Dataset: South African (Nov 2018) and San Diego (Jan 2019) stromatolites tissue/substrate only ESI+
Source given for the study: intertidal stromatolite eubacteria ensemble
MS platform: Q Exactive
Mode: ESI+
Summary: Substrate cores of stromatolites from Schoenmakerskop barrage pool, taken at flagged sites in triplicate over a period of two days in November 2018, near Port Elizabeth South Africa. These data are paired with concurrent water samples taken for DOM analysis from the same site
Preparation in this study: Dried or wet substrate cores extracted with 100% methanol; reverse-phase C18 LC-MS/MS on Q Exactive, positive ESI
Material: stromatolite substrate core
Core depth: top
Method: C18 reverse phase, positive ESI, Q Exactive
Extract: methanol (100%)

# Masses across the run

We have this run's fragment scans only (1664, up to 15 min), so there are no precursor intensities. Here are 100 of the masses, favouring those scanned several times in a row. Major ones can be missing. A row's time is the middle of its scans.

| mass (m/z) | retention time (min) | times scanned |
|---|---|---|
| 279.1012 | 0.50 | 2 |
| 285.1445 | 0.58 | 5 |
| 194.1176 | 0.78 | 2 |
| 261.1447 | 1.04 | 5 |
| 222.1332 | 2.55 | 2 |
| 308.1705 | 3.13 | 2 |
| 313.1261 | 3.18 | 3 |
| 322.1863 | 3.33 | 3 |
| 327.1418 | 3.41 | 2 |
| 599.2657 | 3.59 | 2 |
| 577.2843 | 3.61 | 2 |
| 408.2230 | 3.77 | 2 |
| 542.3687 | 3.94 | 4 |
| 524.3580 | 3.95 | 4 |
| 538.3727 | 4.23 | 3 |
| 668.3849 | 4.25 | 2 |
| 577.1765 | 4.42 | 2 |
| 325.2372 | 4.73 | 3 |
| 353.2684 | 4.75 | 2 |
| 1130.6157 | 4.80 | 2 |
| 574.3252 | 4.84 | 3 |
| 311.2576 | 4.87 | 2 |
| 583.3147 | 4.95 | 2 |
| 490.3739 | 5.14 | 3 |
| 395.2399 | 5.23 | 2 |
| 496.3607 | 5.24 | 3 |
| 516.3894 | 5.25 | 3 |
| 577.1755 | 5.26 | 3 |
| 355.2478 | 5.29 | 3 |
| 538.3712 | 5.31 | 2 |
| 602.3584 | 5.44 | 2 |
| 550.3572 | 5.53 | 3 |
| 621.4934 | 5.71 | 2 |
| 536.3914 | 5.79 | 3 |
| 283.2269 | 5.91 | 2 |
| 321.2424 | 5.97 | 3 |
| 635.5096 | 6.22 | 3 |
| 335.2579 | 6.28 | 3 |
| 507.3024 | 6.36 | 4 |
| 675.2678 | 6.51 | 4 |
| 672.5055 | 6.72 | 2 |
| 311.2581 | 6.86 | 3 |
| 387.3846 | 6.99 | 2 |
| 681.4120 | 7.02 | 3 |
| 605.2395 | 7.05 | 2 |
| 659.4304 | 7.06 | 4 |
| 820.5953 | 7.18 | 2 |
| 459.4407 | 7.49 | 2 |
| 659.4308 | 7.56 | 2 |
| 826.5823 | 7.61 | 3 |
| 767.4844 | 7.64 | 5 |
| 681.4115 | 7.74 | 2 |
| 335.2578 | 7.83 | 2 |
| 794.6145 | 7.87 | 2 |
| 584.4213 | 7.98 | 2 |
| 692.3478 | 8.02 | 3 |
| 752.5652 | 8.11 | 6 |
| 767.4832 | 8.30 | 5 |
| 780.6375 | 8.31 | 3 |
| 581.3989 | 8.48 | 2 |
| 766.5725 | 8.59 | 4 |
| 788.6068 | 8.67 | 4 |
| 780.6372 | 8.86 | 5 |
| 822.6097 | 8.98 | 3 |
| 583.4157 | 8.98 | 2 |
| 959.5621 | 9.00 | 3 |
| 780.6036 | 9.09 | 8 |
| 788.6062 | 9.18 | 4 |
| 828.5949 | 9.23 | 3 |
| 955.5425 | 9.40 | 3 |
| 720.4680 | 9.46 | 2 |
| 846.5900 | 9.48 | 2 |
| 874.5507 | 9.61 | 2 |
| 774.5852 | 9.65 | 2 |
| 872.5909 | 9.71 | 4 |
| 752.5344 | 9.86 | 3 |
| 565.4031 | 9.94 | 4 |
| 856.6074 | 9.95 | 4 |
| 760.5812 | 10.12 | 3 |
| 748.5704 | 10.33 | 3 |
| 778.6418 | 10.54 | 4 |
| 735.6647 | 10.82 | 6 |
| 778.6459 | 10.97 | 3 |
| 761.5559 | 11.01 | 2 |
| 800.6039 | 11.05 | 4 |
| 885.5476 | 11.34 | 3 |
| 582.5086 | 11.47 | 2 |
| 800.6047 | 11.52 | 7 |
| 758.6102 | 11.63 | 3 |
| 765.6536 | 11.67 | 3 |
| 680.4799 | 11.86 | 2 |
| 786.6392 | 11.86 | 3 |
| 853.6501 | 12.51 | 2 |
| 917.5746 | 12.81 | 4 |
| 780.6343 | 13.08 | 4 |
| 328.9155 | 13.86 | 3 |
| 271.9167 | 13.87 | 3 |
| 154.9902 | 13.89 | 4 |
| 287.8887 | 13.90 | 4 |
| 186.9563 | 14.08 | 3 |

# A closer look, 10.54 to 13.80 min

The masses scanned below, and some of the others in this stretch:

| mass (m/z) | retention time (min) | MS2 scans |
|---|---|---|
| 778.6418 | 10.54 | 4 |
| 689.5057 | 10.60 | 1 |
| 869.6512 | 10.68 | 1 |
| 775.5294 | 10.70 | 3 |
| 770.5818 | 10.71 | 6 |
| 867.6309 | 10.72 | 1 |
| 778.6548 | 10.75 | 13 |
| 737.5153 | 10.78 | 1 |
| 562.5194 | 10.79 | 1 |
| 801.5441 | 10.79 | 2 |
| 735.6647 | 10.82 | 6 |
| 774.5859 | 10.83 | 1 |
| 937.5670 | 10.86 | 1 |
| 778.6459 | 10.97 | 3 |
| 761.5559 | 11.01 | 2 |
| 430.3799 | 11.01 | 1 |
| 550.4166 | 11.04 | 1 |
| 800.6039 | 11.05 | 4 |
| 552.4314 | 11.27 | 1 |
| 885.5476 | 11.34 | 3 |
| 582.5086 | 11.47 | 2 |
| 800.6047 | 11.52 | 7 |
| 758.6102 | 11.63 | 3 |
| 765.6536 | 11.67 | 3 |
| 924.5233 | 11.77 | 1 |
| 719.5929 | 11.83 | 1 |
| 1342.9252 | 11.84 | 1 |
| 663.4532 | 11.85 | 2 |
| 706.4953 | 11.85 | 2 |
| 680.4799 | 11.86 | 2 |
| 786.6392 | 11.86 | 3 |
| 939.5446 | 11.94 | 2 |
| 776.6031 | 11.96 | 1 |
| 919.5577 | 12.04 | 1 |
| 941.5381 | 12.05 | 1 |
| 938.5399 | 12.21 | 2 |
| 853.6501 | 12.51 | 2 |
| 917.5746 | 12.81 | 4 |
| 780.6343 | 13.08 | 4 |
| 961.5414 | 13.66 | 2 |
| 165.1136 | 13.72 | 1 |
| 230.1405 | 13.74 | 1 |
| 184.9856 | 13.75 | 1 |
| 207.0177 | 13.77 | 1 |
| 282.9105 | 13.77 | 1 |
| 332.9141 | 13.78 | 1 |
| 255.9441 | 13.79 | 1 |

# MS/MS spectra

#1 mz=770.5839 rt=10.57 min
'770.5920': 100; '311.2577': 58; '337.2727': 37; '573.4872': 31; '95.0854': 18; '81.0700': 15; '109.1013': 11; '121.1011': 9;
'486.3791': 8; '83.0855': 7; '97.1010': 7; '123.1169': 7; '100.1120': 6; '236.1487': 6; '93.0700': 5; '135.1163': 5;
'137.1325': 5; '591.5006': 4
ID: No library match. Formula: undetermined. By mass alone: 137.1325 C10H17+, 135.1163 C10H15+, 123.1169 C9H15+, 121.1011 C9H13+, 109.1013 C8H13+, 100.1120 C6H14N+, 97.1010 C7H13+, 95.0854 C7H11+, 93.0700 C7H9+, 83.0855 C6H11+, 81.0700 C6H9+.

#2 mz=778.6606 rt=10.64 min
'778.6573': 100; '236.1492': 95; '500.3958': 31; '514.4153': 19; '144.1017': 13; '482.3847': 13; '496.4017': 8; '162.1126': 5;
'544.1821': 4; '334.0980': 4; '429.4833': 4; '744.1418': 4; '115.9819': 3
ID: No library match. Formula: undetermined. By mass alone: 162.1126 C7H16NO3+, 144.1017 C7H14NO2+.

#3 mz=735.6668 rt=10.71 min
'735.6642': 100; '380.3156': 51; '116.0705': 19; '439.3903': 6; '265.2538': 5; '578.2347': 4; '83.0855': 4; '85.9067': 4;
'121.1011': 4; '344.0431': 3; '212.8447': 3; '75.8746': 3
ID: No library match. Formula: undetermined. By mass alone: 121.1011 C9H13+, 116.0705 C5H10NO2+, 83.0855 C6H11+.

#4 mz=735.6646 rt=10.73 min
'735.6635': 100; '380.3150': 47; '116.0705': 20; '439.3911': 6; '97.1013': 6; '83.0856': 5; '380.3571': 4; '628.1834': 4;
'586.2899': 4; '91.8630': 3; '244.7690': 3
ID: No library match. Formula: undetermined. By mass alone: 116.0705 C5H10NO2+, 97.1013 C7H13+, 83.0856 C6H11+.

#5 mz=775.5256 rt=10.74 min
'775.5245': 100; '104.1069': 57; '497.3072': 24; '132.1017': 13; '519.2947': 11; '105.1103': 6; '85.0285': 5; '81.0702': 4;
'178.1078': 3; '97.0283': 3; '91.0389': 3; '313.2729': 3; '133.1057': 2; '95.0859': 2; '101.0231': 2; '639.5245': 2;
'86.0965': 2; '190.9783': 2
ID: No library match. Formula: undetermined. By mass alone: 132.1017 C6H14NO2+, 104.1069 C5H14NO+, 97.0283 C5H5O2+, 85.0285 C4H5O2+, 81.0702 C6H9+. Possible markers: 104.1069 (choline).

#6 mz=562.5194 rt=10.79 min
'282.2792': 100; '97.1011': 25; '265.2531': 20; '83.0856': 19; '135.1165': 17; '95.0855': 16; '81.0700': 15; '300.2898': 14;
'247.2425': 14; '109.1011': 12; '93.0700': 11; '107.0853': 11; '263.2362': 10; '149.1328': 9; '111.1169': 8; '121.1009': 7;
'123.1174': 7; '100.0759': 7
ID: Best ion formula, uncertain: C36H68NO3+. Estimated probability 0.74.
Peaks:
- 81.0700: C6H9+
- 83.0856: C6H11+
- 93.0700: C7H9+
- 95.0855: C7H11+
- 97.1011: C7H13+
- 100.0759: C5H10NO+
- 107.0853: C8H11+
- 109.1011: C8H13+
- 111.1169: C8H15+
- 121.1009: C9H13+
- 123.1174: C9H15+
- 135.1165: C10H15+
- 149.1328: C11H17+
- 247.2425: C18H31+
- 263.2362: C18H31O+
- 265.2531: C18H33O+
- 282.2792: C18H36NO+
- 300.2898: C18H38NO2+

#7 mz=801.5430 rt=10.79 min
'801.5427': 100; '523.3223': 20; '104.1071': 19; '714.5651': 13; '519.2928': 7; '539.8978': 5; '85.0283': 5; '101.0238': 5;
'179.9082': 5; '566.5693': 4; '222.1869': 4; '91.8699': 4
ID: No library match. Formula: undetermined. By mass alone: 104.1071 C5H14NO+, 101.0238 C4H5O3+, 85.0283 C4H5O2+. Possible markers: 104.1071 (choline).

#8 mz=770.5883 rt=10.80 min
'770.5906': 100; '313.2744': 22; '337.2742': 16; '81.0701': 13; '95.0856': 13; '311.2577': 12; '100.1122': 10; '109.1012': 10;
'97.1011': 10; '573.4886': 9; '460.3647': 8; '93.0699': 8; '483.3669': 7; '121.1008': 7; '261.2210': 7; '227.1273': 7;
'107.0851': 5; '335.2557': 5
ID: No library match. Formula: undetermined. By mass alone: 121.1008 C9H13+, 109.1012 C8H13+, 107.0851 C8H11+, 100.1122 C6H14N+, 97.1011 C7H13+, 95.0856 C7H11+, 93.0699 C7H9+, 81.0701 C6H9+.

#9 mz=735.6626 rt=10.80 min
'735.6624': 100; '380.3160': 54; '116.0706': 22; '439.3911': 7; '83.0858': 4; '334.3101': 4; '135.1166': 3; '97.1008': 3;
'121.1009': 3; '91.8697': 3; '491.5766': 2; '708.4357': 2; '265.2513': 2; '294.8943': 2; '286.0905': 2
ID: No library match. Candidate ion formulas, none certain: C45H87N2O5+, score 0.21. By mass alone: 135.1166 C10H15+, 116.0706 C5H10NO2+, 97.1008 C7H13+, 83.0858 C6H11+.

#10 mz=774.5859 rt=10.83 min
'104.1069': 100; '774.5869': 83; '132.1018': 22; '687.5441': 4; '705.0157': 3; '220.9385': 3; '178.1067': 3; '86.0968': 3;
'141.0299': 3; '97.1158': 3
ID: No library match. Formula: undetermined. By mass alone: 132.1018 C6H14NO2+, 104.1069 C5H14NO+. Possible markers: 104.1069 (choline).

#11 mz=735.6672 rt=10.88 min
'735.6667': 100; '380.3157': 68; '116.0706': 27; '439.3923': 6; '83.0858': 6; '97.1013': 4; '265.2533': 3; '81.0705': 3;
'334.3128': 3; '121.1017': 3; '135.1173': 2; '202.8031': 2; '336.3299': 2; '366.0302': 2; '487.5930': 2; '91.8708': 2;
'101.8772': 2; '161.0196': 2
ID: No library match. Formula: undetermined. By mass alone: 116.0706 C5H10NO2+, 97.1013 C7H13+, 83.0858 C6H11+.

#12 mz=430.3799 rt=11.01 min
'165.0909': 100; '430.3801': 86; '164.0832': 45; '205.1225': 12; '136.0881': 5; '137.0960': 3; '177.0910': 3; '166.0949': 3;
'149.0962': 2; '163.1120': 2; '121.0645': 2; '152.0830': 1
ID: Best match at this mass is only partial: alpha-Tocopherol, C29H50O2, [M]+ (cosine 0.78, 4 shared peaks). Formula: undetermined.

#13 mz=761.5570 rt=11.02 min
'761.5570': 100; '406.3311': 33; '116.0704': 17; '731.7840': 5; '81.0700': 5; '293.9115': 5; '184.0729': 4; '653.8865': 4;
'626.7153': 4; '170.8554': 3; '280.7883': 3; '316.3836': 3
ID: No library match. Formula: undetermined. By mass alone: 116.0704 C5H10NO2+, 81.0700 C6H9+.

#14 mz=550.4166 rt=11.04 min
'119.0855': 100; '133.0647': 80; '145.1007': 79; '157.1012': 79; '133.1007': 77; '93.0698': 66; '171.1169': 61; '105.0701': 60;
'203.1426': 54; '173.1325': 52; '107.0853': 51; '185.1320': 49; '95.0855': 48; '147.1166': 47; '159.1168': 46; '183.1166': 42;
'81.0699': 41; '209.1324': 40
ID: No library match. Formula: undetermined. By mass alone: 173.1325 C13H17+, 171.1169 C13H15+, 159.1168 C12H15+, 157.1012 C12H13+, 147.1166 C11H15+, 145.1007 C11H13+, 133.1007 C10H13+, 119.0855 C9H11+, 107.0853 C8H11+, 105.0701 C8H9+, 95.0855 C7H11+, 93.0698 C7H9+, 81.0699 C6H9+.

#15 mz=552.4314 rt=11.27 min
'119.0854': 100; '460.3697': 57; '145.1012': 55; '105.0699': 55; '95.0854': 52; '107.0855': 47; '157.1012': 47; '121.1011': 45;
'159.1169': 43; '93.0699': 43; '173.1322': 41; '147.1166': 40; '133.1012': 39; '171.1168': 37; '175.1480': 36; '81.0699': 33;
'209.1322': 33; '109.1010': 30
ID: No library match. Candidate ion formulas, none certain: C38H54N3+, score 0.14. By mass alone: 173.1322 C13H17+, 171.1168 C13H15+, 159.1169 C12H15+, 157.1012 C12H13+, 147.1166 C11H15+, 145.1012 C11H13+, 133.1012 C10H13+, 121.1011 C9H13+, 119.0854 C9H11+, 109.1010 C8H13+, 107.0855 C8H11+, 105.0699 C8H9+, 95.0854 C7H11+, 93.0699 C7H9+, 81.0699 C6H9+.

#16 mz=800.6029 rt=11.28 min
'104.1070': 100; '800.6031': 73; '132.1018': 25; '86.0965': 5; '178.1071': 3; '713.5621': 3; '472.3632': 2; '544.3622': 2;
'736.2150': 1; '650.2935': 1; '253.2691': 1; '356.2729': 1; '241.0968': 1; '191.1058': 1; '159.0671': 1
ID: Best ion formula, uncertain: C48H82NO8+.
Peaks:
- 86.0965: C5H12N+
- 104.1070: C5H14NO+
- 132.1018: C6H14NO2+
- 800.6031: precursor

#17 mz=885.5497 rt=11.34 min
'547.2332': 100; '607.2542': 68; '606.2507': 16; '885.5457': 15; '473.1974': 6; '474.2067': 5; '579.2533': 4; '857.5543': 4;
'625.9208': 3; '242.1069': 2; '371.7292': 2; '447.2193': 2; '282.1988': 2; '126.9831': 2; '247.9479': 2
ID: Tentatively Pheophytin-b, C=Cc1c(C)c2cc3nc(c4c5[nH]c(cc6nc(cc1[nH]2)C(C=O)=C6CC)c(C)c5C(=O)C4C(=O)OC)C(CCC(=O)OCC=C(C)CCCC(C)CCCC(C)CCCC(C)C)C3C or a related isomer (C55H72N4O6, [M+H]+). Estimated probability 0.66.
Peaks:
- 474.2067: C32H28NO3+
- 547.2332: C33H31N4O4+
- 607.2542: C35H35N4O6+
- 885.5457: precursor

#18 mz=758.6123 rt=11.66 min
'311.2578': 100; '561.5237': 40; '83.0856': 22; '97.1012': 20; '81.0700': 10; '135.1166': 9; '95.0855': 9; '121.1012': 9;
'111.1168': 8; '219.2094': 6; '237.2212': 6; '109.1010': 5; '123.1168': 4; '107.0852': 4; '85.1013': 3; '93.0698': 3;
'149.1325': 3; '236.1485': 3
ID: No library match. Candidate ion formulas, none certain: C43H84NO9+, score 0.52. If right, neutral C43H83NO9, [M+H]+. If C43H84NO9+: assigned ions: 561.5237 C37H69O3+, 311.2578 C19H35O3+, 237.2212 C16H29O+, 135.1166 C10H15+, 121.1012 C9H13+, 111.1168 C8H15+, 109.1010 C8H13+, 97.1012 C7H13+, 95.0855 C7H11+, 83.0856 C6H11+, 81.0700 C6H9+.

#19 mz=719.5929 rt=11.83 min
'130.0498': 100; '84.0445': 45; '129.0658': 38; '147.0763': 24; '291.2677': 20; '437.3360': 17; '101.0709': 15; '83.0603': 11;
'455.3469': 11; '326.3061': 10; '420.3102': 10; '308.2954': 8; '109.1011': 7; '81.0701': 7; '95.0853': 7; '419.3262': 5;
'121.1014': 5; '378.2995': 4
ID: Best ion formula, uncertain: C43H79N2O6+. Estimated probability 0.69.
Peaks:
- 81.0701: C6H9+
- 83.0603: C4H7N2+
- 84.0445: C4H6NO+
- 95.0853: C7H11+
- 101.0709: C4H9N2O+
- 109.1011: C8H13+
- 121.1014: C9H13+
- 129.0658: C5H9N2O2+
- 130.0498: C5H8NO3+
- 147.0763: C5H11N2O3+
- 291.2677: C20H35O+
- 308.2954: C20H38NO+
- 326.3061: C20H40NO2+
- 378.2995: C23H40NO3+
- 419.3262: C25H43N2O3+
- 420.3102: C25H42NO4+
- 437.3360: C25H45N2O4+
- 455.3469: C25H47N2O5+
Structure candidates for C43H78N2O6 [M+H]+, most likely first:
- CCCCCCCCC=CCCCCCCCC(=O)OC(CCCCCCCC=CCCCCCCCC)CC(=O)NC(CCC(N)=O)C(=O)O (in silico), p=11%
- CCCCCCCCC=CCCCCCCCC(=O)OC(C=CCCCCCCCC)CCCCCCCCC(=O)NC(CCC(N)=O)C(=O)O (in silico), p=3%
- CCCCCCC=CCCCCCCCC(=O)OC(CCCC=CCCCCCCCC)CCCCCCCC(=O)NC(CCC(N)=O)C(=O)O (in silico), p=3%
- none of these, p=83%

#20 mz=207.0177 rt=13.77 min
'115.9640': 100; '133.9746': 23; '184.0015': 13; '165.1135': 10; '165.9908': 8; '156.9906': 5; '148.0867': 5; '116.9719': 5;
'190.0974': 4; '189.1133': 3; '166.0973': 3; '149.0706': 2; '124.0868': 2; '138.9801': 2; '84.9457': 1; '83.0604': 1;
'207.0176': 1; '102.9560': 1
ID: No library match. Formula: undetermined.

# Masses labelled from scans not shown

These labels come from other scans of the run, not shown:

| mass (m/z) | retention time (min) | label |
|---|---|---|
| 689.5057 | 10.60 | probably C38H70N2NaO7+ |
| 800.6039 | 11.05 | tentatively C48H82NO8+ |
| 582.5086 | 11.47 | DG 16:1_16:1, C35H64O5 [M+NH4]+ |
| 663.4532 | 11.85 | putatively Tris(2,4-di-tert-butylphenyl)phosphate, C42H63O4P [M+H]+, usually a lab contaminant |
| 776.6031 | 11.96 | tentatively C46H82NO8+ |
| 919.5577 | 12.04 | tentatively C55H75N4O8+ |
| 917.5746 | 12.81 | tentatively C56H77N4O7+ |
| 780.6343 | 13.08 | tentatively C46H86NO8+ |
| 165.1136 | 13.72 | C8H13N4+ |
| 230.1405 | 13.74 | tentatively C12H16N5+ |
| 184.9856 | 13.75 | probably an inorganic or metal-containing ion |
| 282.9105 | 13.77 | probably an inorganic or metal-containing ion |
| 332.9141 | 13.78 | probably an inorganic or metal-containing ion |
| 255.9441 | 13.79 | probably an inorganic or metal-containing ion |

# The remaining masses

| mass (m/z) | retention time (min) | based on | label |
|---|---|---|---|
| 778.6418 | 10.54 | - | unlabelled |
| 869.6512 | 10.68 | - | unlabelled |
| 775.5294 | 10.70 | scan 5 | unlabelled |
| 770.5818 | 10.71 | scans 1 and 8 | unlabelled |
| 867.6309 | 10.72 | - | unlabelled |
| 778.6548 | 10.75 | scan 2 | unlabelled |
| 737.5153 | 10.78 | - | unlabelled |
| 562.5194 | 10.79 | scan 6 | tentatively C36H68NO3+ |
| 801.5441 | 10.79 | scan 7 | unlabelled |
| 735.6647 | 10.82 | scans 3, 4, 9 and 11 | unlabelled |
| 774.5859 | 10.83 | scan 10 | unlabelled |
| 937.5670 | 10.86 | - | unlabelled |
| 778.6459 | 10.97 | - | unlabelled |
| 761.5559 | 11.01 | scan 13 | unlabelled |
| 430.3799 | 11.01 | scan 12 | unlabelled |
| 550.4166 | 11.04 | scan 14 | unlabelled |
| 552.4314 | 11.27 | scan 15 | unlabelled |
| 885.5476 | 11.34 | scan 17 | tentatively Pheophytin-b or an isomer, C55H72N4O6 [M+H]+ |
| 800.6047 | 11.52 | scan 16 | tentatively C48H82NO8+ |
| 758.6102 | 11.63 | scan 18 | unlabelled |
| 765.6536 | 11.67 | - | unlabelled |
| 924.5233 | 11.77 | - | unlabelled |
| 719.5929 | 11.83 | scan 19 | tentatively C43H79N2O6+ |
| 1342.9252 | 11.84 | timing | probably [2M+NH4]+ of the molecule that gives 663.4532 (putatively Tris(2,4-di-tert-butylphenyl)phosphate), usually a lab contaminant |
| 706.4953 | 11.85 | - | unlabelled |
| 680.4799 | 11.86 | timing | probably [M+NH4]+ of the molecule that gives 663.4532 (putatively Tris(2,4-di-tert-butylphenyl)phosphate), usually a lab contaminant |
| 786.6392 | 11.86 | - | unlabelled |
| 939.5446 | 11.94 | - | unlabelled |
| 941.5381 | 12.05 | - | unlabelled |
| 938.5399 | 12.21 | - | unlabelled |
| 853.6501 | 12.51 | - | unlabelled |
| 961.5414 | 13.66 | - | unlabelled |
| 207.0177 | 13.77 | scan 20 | unlabelled |

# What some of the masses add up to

- At 11.85 min, 3 masses probably come from one molecule, putatively Tris(2,4-di-tert-butylphenyl)phosphate (C42H63O4P), usually a lab contaminant: 663.4532 [M+H]+, 680.4799 [M+NH4]+ and 1342.9252 [2M+NH4]+.